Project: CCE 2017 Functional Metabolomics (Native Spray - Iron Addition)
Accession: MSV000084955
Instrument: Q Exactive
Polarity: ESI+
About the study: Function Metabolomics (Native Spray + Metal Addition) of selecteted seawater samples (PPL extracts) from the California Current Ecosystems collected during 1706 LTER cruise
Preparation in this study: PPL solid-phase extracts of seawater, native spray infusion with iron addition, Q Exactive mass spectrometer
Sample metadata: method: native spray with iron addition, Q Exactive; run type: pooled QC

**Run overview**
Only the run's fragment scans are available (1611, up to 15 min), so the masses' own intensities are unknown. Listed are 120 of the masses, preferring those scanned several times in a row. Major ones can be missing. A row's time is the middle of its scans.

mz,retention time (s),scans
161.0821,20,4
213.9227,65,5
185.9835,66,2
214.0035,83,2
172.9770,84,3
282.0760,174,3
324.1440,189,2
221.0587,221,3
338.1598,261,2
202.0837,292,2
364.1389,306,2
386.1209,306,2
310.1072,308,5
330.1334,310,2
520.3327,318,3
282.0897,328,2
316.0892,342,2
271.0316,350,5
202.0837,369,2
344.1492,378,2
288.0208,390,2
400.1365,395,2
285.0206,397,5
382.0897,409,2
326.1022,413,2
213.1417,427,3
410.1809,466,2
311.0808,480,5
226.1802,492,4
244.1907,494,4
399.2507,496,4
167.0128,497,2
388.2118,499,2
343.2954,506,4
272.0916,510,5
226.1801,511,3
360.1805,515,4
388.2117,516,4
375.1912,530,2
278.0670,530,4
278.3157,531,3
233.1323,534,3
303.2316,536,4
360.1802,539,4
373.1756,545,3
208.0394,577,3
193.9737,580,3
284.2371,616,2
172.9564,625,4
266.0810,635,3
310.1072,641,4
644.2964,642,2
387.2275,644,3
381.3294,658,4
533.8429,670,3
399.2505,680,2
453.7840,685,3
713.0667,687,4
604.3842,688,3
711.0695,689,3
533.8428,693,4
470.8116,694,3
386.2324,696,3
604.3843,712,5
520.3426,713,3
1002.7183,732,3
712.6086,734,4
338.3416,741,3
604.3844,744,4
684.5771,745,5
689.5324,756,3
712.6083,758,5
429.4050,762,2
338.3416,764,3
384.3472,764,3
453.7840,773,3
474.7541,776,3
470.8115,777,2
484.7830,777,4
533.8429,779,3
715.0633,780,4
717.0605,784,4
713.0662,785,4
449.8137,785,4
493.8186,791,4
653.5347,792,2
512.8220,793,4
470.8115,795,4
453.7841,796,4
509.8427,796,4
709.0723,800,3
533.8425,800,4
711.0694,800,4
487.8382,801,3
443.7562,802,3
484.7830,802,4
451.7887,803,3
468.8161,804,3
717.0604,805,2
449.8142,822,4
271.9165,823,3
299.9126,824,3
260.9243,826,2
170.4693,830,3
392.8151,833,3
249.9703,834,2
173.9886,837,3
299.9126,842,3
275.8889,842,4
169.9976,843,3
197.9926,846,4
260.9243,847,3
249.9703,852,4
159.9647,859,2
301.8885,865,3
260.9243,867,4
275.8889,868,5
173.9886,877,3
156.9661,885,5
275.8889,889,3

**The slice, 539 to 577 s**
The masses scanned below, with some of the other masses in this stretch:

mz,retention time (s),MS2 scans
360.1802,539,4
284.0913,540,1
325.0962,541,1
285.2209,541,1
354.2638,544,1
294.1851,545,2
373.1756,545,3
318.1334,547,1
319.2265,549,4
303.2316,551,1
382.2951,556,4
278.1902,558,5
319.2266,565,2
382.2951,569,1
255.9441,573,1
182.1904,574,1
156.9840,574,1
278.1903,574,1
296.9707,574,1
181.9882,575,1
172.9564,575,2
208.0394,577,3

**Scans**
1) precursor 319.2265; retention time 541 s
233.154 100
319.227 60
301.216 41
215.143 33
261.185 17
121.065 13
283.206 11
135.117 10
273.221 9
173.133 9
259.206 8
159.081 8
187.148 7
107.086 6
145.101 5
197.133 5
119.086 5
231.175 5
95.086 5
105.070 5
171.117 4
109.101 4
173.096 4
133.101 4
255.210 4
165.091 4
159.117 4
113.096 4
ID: Ion formula C20H31O3+; adduct and structure open.
Annotated peaks: 319.227 = C20H31O3+ (precursor); 301.216 = C20H29O2+ (loss of H2O); 283.206 = C20H27O+ (loss of 2 H2O); 273.221 = C19H29O+ (loss of CH2O2); 261.185 = C17H25O2+ (loss of C3H6O); 259.206 = C18H27O+ (loss of C2H4O2); 233.154 = C15H21O2+ (loss of C5H10O); 231.175 = C16H23O+ (loss of C4H8O2); 215.143 = C15H19O+; 187.148 = C14H19+; 173.133 = C13H17+; 173.096 = C12H13O+; 171.117 = C13H15+; 159.081 = C11H11O+; 145.101 = C11H13+; 135.117 = C10H15+; 121.065 = C8H9O+; 119.086 = C9H11+; 109.101 = C8H13+; 107.086 = C8H11+; 105.070 = C8H9+; 95.086 = C7H11+

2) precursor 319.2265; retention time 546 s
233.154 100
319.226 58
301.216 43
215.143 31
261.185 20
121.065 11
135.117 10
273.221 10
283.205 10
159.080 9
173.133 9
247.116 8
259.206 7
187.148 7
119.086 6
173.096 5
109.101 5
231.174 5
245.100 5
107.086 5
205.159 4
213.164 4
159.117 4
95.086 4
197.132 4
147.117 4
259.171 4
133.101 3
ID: Ion formula C20H31O3+; adduct and structure open.
Annotated peaks: 319.226 = C20H31O3+ (precursor); 301.216 = C20H29O2+ (loss of H2O); 283.205 = C20H27O+ (loss of 2 H2O); 273.221 = C19H29O+ (loss of CH2O2); 261.185 = C17H25O2+ (loss of C3H6O); 259.206 = C18H27O+ (loss of C2H4O2); 233.154 = C15H21O2+ (loss of C5H10O); 231.174 = C16H23O+ (loss of C4H8O2); 215.143 = C15H19O+; 213.164 = C16H21+; 205.159 = C14H21O+; 187.148 = C14H19+; 173.133 = C13H17+; 173.096 = C12H13O+; 159.117 = C12H15+; 159.080 = C11H11O+; 135.117 = C10H15+; 121.065 = C8H9O+; 119.086 = C9H11+; 109.101 = C8H13+; 107.086 = C8H11+; 95.086 = C7H11+

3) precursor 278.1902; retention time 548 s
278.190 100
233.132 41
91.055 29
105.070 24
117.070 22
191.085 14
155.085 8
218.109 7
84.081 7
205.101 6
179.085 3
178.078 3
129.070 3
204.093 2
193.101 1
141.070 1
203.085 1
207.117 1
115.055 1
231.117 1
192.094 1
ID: Neutral formula C20H23N ([M+H]+); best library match Amitriptyline, SMILES CN(C)CCC=C1c2ccccc2CCc2ccccc21. Isomers are not excluded.
Annotated peaks: 278.190 = C20H24N+ (precursor); 233.132 = C18H17+ (loss of C2H7N); 218.109 = C17H14+•; 207.117 = C16H15+ (loss of C4H9N); 205.101 = C16H13+ (loss of C4H11N); 193.101 = C15H13+ (loss of C5H11N); 191.085 = C15H11+ (loss of C5H13N); 179.085 = C14H11+ (loss of C6H13N); 155.085 = C12H11+; 141.070 = C11H9+; 129.070 = C10H9+; 117.070 = C9H9+; 115.055 = C9H7+; 105.070 = C8H9+; 91.055 = C7H7+ benzyl/tropylium; 84.081 = C5H10N+

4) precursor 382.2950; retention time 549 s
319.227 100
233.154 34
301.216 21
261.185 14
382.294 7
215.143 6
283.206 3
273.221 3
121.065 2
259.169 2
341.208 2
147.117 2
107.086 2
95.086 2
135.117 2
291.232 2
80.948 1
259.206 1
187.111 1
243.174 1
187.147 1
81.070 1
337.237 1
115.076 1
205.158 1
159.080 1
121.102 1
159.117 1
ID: Likely formula C22H36O4 ([M+NH4]+, ion C22H40NO4+).
Annotated peaks: 382.294 = C22H40NO4+ (precursor); 319.227 = C20H31O3+; 301.216 = C20H29O2+

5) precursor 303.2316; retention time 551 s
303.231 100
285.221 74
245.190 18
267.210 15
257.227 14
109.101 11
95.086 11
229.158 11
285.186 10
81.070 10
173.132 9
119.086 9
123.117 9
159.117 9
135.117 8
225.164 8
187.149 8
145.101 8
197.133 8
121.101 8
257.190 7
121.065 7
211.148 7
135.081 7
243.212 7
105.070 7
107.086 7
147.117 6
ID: Ion formula C20H31O2+; adduct and structure open.
Annotated peaks: 303.231 = C20H31O2+ (precursor); 285.221 = C20H29O+ (loss of H2O); 267.210 = C20H27+ (loss of 2 H2O); 257.227 = C19H29+ (loss of CH2O2); 257.190 = C18H25O+ (loss of C2H6O); 245.190 = C17H25O+ (loss of C3H6O); 243.212 = C18H27+ (loss of C2H4O2); 225.164 = C17H21+; 187.149 = C14H19+; 173.132 = C13H17+; 159.117 = C12H15+; 147.117 = C11H15+; 145.101 = C11H13+; 135.117 = C10H15+; 135.081 = C9H11O+; 123.117 = C9H15+; 121.101 = C9H13+; 121.065 = C8H9O+; 119.086 = C9H11+; 109.101 = C8H13+; 107.086 = C8H11+; 105.070 = C8H9+; 95.086 = C7H11+; 81.070 = C6H9+

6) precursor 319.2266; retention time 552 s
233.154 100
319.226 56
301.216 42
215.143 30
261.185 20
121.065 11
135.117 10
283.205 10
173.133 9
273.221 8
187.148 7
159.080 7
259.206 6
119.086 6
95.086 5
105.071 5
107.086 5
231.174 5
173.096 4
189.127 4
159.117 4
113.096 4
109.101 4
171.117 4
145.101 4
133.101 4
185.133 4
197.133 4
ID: Ion formula C20H31O3+; adduct and structure open.
Annotated peaks: 319.226 = C20H31O3+ (precursor); 301.216 = C20H29O2+ (loss of H2O); 273.221 = C19H29O+ (loss of CH2O2); 261.185 = C17H25O2+ (loss of C3H6O); 259.206 = C18H27O+ (loss of C2H4O2); 233.154 = C15H21O2+ (loss of C5H10O); 231.174 = C16H23O+ (loss of C4H8O2); 215.143 = C15H19O+; 189.127 = C13H17O+; 187.148 = C14H19+; 173.133 = C13H17+; 173.096 = C12H13O+; 159.117 = C12H15+; 159.080 = C11H11O+; 135.117 = C10H15+; 121.065 = C8H9O+; 119.086 = C9H11+; 113.096 = C7H13O+; 109.101 = C8H13+; 107.086 = C8H11+; 105.071 = C8H9+; 95.086 = C7H11+

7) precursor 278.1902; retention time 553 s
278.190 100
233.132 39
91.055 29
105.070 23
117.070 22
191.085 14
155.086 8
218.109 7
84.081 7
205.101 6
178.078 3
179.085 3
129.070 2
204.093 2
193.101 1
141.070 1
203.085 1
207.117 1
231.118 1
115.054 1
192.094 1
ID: Level 2: Amitriptyline | C20H23N | [M+H]+ | c12ccccc1C(=CCCN(C)C)c1ccccc1CC2.
Annotated peaks: 278.190 = C20H24N+ (precursor); 233.132 = C18H17+ (loss of C2H7N); 218.109 = C17H14+•; 207.117 = C16H15+ (loss of C4H9N); 205.101 = C16H13+ (loss of C4H11N); 193.101 = C15H13+ (loss of C5H11N); 191.085 = C15H11+ (loss of C5H13N); 179.085 = C14H11+ (loss of C6H13N); 155.086 = C12H11+; 141.070 = C11H9+; 129.070 = C10H9+; 117.070 = C9H9+; 115.054 = C9H7+; 105.070 = C8H9+; 91.055 = C7H7+ benzyl/tropylium; 84.081 = C5H10N+

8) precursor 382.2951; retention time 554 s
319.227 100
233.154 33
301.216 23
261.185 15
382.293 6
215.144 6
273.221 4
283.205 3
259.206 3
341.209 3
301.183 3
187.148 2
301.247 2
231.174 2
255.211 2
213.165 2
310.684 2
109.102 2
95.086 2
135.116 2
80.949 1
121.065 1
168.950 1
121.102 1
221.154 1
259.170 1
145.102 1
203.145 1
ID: Likely formula C22H36O4 ([M+NH4]+, ion C22H40NO4+).
Annotated peaks: 382.293 = C22H40NO4+ (precursor); 319.227 = C20H31O3+

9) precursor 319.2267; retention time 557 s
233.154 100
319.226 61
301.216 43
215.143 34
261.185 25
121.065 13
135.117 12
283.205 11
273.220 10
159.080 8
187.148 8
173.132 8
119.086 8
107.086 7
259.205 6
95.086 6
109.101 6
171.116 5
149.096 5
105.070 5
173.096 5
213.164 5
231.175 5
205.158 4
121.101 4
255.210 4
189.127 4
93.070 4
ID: Ion formula C20H31O3+; adduct and structure open.
Annotated peaks: 319.226 = C20H31O3+ (precursor); 301.216 = C20H29O2+ (loss of H2O); 261.185 = C17H25O2+ (loss of C3H6O); 233.154 = C15H21O2+ (loss of C5H10O); 231.175 = C16H23O+ (loss of C4H8O2); 215.143 = C15H19O+; 213.164 = C16H21+; 205.158 = C14H21O+; 187.148 = C14H19+; 173.132 = C13H17+; 173.096 = C12H13O+; 171.116 = C13H15+; 159.080 = C11H11O+; 149.096 = C10H13O+; 135.117 = C10H15+; 121.065 = C8H9O+; 119.086 = C9H11+; 109.101 = C8H13+; 107.086 = C8H11+; 105.070 = C8H9+; 95.086 = C7H11+

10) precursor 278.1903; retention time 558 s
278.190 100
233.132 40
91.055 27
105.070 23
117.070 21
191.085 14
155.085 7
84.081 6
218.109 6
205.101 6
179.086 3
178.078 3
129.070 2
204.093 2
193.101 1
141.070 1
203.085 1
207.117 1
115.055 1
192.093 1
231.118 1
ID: Amitriptyline, C20H23N, [M+H]+, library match (level 2). SMILES CN(C)CCC=C1c2ccccc2CCc2ccccc21.
Annotated peaks: 278.190 = C20H24N+ (precursor); 233.132 = C18H17+ (loss of C2H7N); 218.109 = C17H14+•; 207.117 = C16H15+ (loss of C4H9N); 205.101 = C16H13+ (loss of C4H11N); 193.101 = C15H13+ (loss of C5H11N); 191.085 = C15H11+ (loss of C5H13N); 179.086 = C14H11+ (loss of C6H13N); 155.085 = C12H11+; 141.070 = C11H9+; 129.070 = C10H9+; 117.070 = C9H9+; 115.055 = C9H7+; 105.070 = C8H9+; 91.055 = C7H7+ benzyl/tropylium; 84.081 = C5H10N+

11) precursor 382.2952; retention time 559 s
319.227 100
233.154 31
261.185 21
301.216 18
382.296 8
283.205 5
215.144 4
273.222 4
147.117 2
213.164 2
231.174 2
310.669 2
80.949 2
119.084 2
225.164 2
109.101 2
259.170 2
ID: Likely formula C22H36O4 ([M+NH4]+, ion C22H40NO4+).
Annotated peaks: 382.296 = C22H40NO4+ (precursor); 319.227 = C20H31O3+; 301.216 = C20H29O2+

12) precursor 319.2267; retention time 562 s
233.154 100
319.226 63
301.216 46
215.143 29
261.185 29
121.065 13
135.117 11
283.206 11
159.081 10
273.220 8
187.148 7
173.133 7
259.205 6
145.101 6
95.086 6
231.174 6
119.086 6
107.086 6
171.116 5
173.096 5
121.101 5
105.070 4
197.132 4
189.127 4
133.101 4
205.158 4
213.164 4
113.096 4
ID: Ion formula C20H31O3+; adduct and structure open. A better scan would help confirm this.
Annotated peaks: 319.226 = C20H31O3+ (precursor); 283.206 = C20H27O+ (loss of 2 H2O); 261.185 = C17H25O2+ (loss of C3H6O); 259.205 = C18H27O+ (loss of C2H4O2); 233.154 = C15H21O2+ (loss of C5H10O); 231.174 = C16H23O+ (loss of C4H8O2); 215.143 = C15H19O+; 189.127 = C13H17O+; 187.148 = C14H19+; 173.133 = C13H17+; 173.096 = C12H13O+; 171.116 = C13H15+; 159.081 = C11H11O+; 145.101 = C11H13+; 135.117 = C10H15+; 133.101 = C10H13+; 121.101 = C9H13+; 121.065 = C8H9O+; 119.086 = C9H11+; 107.086 = C8H11+; 105.070 = C8H9+; 95.086 = C7H11+

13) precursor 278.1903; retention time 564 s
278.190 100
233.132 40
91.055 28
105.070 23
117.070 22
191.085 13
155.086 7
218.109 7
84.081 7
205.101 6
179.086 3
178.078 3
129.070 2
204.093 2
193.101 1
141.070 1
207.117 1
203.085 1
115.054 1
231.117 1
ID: [M+H]+ of Amitriptyline (C20H23N); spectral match. CN(C)CCC=C1c2ccccc2CCc2ccccc21.
Annotated peaks: 278.190 = C20H24N+ (precursor); 233.132 = C18H17+ (loss of C2H7N); 218.109 = C17H14+•; 207.117 = C16H15+ (loss of C4H9N); 205.101 = C16H13+ (loss of C4H11N); 193.101 = C15H13+ (loss of C5H11N); 191.085 = C15H11+ (loss of C5H13N); 179.086 = C14H11+ (loss of C6H13N); 155.086 = C12H11+; 141.070 = C11H9+; 129.070 = C10H9+; 117.070 = C9H9+; 115.054 = C9H7+; 105.070 = C8H9+; 91.055 = C7H7+ benzyl/tropylium; 84.081 = C5H10N+

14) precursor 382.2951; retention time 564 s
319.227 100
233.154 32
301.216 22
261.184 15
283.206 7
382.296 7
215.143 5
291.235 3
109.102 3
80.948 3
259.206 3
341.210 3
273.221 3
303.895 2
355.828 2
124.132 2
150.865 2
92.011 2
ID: Likely formula C22H36O4 ([M+NH4]+, ion C22H40NO4+).
Annotated peaks: 382.296 = C22H40NO4+ (precursor); 319.227 = C20H31O3+; 301.216 = C20H29O2+; 283.206 = C20H27O+

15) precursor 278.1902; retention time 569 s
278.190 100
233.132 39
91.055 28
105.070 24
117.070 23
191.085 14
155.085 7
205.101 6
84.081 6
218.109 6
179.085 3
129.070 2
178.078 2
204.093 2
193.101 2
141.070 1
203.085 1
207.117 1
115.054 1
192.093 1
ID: Neutral formula C20H23N ([M+H]+); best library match Amitriptyline, SMILES CN(C)CCC=C1c2ccccc2CCc2ccccc21.
Annotated peaks: 278.190 = C20H24N+ (precursor); 233.132 = C18H17+ (loss of C2H7N); 218.109 = C17H14+•; 207.117 = C16H15+ (loss of C4H9N); 205.101 = C16H13+ (loss of C4H11N); 193.101 = C15H13+ (loss of C5H11N); 191.085 = C15H11+ (loss of C5H13N); 179.085 = C14H11+ (loss of C6H13N); 155.085 = C12H11+; 141.070 = C11H9+; 129.070 = C10H9+; 117.070 = C9H9+; 115.054 = C9H7+; 105.070 = C8H9+; 91.055 = C7H7+ benzyl/tropylium; 84.081 = C5H10N+

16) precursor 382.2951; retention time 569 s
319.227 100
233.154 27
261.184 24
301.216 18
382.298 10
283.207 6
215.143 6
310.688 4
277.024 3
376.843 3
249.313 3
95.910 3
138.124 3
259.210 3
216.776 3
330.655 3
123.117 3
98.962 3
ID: Likely formula C22H36O4 ([M+NH4]+, ion C22H40NO4+).
Annotated peaks: 382.298 = C22H40NO4+ (precursor); 319.227 = C20H31O3+; 301.216 = C20H29O2+; 283.207 = C20H27O+

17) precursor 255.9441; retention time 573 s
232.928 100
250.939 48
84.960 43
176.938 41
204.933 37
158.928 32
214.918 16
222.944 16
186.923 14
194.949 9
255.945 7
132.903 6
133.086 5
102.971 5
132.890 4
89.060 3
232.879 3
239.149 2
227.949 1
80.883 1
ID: Likely inorganic or metal-containing ion.

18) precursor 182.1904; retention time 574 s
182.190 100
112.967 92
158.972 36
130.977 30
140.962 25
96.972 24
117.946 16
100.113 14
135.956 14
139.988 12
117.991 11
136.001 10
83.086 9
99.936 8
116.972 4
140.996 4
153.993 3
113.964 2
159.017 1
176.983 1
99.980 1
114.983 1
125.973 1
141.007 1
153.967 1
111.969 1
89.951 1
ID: Best ion formula, uncertain: C12H24N+. Some main peaks are unassigned, so the spectrum may be mixed.

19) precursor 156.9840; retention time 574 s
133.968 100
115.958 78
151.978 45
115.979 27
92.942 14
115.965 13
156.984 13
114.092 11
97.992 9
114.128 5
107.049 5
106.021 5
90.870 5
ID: Likely inorganic or metal-containing ion.

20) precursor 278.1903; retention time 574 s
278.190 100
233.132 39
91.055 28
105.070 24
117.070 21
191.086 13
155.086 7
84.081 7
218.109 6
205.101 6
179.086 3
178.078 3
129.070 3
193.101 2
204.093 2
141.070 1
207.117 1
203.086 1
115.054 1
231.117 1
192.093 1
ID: [M+H]+, C20H23N, CN(C)CCC=C1c2ccccc2CCc2ccccc21, Amitriptyline [level 2].
Annotated peaks: 278.190 = C20H24N+ (precursor); 233.132 = C18H17+ (loss of C2H7N); 218.109 = C17H14+•; 207.117 = C16H15+ (loss of C4H9N); 205.101 = C16H13+ (loss of C4H11N); 193.101 = C15H13+ (loss of C5H11N); 191.086 = C15H11+ (loss of C5H13N); 179.086 = C14H11+ (loss of C6H13N); 155.086 = C12H11+; 141.070 = C11H9+; 129.070 = C10H9+; 117.070 = C9H9+; 115.054 = C9H7+; 105.070 = C8H9+; 91.055 = C7H7+ benzyl/tropylium; 84.081 = C5H10N+

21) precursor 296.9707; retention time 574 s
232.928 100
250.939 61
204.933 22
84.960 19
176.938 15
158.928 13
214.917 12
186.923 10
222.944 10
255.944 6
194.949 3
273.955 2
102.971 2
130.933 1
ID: Likely inorganic or metal-containing ion.

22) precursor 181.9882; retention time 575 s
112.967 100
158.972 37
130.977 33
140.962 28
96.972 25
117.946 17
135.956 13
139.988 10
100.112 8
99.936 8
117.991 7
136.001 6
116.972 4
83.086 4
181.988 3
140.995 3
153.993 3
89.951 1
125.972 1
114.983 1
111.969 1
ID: Likely inorganic or metal-containing ion.

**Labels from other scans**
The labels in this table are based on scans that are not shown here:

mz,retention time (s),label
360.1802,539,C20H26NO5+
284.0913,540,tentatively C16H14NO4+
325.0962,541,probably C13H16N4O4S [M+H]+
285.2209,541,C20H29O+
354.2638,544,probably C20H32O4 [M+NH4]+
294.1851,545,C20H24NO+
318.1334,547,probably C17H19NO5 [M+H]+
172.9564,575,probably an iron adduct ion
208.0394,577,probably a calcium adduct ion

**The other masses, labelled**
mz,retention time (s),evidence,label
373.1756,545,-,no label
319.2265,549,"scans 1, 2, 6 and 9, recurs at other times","C20H31O3+ (perhaps background, or a peak's tail)"
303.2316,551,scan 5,C20H31O2+
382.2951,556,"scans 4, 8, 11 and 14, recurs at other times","probably C22H36O4 [M+NH4]+ (perhaps background, or a peak's tail)"
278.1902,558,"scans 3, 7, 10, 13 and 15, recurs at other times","putatively Amitriptyline, C20H23N [M+H]+ (perhaps background, or a peak's tail)"
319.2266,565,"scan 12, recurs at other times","probably C20H31O3+ (perhaps background, or a peak's tail)"
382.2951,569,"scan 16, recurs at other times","probably C22H36O4 [M+NH4]+ (perhaps background, or a peak's tail)"
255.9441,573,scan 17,probably an inorganic or metal-containing ion
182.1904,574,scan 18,tentatively C12H24N+ (the spectrum may be mixed)
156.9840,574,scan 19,probably an inorganic or metal-containing ion
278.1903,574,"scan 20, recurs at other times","putatively Amitriptyline, C20H23N [M+H]+ (perhaps background, or a peak's tail)"
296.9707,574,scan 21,probably an inorganic or metal-containing ion
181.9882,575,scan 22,probably an inorganic or metal-containing ion